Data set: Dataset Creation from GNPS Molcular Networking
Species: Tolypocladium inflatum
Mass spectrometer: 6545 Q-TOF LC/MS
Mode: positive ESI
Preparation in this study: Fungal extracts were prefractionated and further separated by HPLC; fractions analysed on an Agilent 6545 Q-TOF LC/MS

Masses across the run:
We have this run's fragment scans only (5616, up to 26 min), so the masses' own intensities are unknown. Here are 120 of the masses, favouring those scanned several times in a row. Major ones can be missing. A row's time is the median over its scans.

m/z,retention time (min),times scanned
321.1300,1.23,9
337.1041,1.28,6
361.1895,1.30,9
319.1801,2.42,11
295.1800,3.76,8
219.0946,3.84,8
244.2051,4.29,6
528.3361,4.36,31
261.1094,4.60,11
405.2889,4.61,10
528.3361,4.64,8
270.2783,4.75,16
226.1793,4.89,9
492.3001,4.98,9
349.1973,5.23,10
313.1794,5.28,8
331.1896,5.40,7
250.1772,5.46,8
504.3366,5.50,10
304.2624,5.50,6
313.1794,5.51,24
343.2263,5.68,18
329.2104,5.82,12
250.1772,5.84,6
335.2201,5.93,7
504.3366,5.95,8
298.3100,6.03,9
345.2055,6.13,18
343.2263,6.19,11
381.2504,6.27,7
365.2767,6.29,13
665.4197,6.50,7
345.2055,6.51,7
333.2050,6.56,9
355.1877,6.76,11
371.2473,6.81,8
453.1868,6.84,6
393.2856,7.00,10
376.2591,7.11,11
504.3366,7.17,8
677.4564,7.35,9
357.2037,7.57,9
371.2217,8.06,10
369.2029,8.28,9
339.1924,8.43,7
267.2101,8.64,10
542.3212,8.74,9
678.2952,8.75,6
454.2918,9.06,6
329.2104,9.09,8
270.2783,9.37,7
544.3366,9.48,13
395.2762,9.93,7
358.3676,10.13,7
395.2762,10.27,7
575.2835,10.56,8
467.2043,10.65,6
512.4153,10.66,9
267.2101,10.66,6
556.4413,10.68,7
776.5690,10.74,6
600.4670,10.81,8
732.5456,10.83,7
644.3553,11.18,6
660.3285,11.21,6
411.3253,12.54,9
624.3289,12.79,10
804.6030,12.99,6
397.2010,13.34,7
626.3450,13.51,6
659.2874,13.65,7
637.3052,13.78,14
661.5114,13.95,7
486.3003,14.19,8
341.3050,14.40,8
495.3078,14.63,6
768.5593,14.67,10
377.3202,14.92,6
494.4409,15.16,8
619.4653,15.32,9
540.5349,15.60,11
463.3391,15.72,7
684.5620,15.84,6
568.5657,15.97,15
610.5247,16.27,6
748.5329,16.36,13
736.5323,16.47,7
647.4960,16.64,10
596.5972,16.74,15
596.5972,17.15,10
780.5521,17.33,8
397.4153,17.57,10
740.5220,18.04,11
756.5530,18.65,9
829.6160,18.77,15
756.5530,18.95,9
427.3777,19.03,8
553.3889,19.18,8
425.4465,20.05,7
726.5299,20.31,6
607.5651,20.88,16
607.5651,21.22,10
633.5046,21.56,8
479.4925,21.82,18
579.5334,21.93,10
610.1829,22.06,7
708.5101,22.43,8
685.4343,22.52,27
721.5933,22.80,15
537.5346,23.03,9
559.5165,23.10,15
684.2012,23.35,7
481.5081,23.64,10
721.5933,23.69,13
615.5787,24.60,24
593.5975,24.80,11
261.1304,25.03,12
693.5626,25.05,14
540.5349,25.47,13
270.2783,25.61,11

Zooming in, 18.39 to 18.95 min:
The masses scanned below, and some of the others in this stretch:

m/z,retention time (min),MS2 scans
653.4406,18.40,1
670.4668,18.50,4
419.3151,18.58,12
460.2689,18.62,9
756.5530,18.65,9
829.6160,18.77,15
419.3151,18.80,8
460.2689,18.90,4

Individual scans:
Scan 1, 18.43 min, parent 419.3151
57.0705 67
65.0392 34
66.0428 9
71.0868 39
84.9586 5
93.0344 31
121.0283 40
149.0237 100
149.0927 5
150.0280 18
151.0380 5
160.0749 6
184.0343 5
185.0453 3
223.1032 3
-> C26H43O4+; most likely C26H42O4 as [M+H]+. No structure assigned. A better scan would help confirm this.
Assigned peaks:
57.0705: C4H9+
65.0392: C5H5+
121.0283: C7H5O2+
149.0237: C8H5O3+
151.0380: C8H7O3+
Structure candidates for C26H42O4 [M+H]+, most likely first:
Diisononyl phthalate, CC(C)CCCCCCOC(=O)c1ccccc1C(=O)OCCCCCCC(C)C (0.20)
Octyl decyl phthalate, CCCCCCCCCCOC(=O)c1ccccc1C(=O)OCCCCCCCC (0.07)
Dinonyl phthalate, CCCCCCCCCOC(=O)c1ccccc1C(=O)OCCCCCCCCC (0.05)
not listed (0.68)

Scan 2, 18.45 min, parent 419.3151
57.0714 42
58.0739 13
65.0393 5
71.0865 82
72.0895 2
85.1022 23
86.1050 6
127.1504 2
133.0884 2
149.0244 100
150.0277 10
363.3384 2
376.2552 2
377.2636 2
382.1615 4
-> The ion is C26H43O4+. A better scan would help confirm this.

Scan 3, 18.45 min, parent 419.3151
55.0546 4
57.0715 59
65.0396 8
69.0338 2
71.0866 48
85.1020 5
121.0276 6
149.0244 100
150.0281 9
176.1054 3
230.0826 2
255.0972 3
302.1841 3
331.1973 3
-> The ion is C26H43O4+. A better scan would help confirm this.

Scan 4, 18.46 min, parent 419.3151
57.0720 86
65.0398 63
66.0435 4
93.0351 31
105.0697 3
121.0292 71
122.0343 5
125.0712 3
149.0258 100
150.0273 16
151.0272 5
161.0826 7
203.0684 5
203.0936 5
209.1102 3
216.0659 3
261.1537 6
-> The ion is C26H43O4+. A better scan would help confirm this. Some main peaks are unassigned, so the spectrum may be mixed.

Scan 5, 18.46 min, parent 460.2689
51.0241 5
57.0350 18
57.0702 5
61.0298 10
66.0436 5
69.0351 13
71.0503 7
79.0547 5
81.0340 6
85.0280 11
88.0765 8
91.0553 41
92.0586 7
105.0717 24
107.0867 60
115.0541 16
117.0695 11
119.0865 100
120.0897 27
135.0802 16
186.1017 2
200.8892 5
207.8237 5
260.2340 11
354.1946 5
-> Ion formula probably C26H38NO6+. A better scan would help confirm this.

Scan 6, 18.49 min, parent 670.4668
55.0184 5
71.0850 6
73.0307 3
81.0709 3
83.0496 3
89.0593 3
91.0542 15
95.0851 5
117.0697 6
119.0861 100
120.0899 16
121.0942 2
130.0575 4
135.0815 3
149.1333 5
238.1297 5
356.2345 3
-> Ion formula probably C40H64NO7+. A better scan would help confirm this.
Assigned peaks:
55.0184: C3H3O+
71.0850: C5H11+
91.0542: C7H7+
95.0851: C7H11+
117.0697: C9H9+
119.0861: C9H11+
149.1333: C11H17+

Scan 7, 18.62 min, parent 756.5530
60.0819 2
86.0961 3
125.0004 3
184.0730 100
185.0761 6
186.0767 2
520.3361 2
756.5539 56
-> Lipid: PC 34:3 (C42H78NO8P, [M+H]+).
Assigned peaks:
184.0730: C5H15NO4P+
756.5539: precursor

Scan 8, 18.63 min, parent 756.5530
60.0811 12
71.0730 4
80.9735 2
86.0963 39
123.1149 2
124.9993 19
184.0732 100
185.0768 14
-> [M+H]+ of PC 34:3, C42H78NO8P (rule-based lipid annotation).
Assigned peaks:
60.0811: C3H10N+
86.0963: C5H12N+
124.9993: C2H6O4P+
184.0732: C5H15NO4P+

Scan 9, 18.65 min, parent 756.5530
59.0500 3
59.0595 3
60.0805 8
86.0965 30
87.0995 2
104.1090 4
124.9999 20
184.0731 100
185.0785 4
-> Level 3: PC 34:3 | C42H78NO8P | [M+H]+.
Assigned peaks:
60.0805: C3H10N+
86.0965: C5H12N+
124.9999: C2H6O4P+
184.0731: C5H15NO4P+

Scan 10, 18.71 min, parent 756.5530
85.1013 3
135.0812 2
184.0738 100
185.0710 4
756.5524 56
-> [M+H]+ of PC 34:3, C42H78NO8P (rule-based lipid annotation). Sum composition; the individual chains are not resolved.
Assigned peaks:
184.0738: C5H15NO4P+
756.5524: precursor

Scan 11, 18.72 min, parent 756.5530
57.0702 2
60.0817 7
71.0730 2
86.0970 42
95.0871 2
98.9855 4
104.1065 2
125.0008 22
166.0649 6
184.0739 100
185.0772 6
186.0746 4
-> [M+H]+ of PC 34:3, C42H78NO8P (rule-based lipid annotation).
Assigned peaks:
60.0817: C3H10N+
86.0970: C5H12N+
166.0649: C12H8N+
184.0739: C5H15NO4P+

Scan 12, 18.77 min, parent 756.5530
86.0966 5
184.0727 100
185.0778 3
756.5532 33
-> Level 3: PC 34:3 | C42H78NO8P | [M+H]+.
Assigned peaks:
86.0966: C5H12N+
184.0727: C5H15NO4P+
756.5532: precursor

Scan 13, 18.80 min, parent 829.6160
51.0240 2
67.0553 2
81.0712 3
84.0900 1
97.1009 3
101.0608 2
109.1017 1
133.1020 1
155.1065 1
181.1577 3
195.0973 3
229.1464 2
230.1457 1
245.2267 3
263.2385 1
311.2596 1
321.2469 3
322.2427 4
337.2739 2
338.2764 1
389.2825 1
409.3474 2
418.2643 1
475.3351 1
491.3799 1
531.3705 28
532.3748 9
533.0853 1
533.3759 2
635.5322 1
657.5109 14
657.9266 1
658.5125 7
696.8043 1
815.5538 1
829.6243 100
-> Reads as siloxane background ion. A better scan would help confirm this.

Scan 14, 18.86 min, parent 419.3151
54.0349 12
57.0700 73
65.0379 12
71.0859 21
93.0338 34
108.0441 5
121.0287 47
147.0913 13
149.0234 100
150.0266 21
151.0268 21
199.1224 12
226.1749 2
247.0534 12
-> C26H42O4, seen as [M+H]+. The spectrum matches Diisononyl phthalate, CC(C)CCCCCCOC(=O)c1ccccc1C(=O)OCCCCCCC(C)C (MSI level 2). No standard was run, so an isomer is possible.
Assigned peaks:
57.0700: C4H9+
65.0379: C5H5+
71.0859: C5H11+
93.0338: C6H5O+
121.0287: C7H5O2+
149.0234: C8H5O3+

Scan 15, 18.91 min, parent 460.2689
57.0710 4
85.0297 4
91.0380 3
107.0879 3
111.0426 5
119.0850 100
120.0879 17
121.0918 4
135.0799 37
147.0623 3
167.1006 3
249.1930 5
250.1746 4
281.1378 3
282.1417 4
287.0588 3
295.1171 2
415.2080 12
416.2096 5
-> The ion is C26H38NO6+. A better scan would help confirm this.
Assigned peaks:
119.0850: C9H11+
135.0799: C9H11O+

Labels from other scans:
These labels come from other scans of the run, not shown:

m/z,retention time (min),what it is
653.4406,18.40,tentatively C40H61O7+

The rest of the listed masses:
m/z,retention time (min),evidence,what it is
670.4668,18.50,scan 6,tentatively C40H64NO7+
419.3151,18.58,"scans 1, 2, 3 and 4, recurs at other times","probably C26H42O4 [M+H]+ (perhaps background, or a peak's tail)"
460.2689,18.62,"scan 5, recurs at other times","tentatively C26H38NO6+ (perhaps background, or a peak's tail)"
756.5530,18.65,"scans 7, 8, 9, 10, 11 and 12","PC 34:3, C42H78NO8P [M+H]+"
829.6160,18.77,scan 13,probably a siloxane background ion
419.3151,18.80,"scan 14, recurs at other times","putatively Diisononyl phthalate or an isomer, C26H42O4 [M+H]+, usually a lab contaminant (perhaps background, or a peak's tail)"
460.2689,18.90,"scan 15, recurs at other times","probably C26H38NO6+ (perhaps background, or a peak's tail)"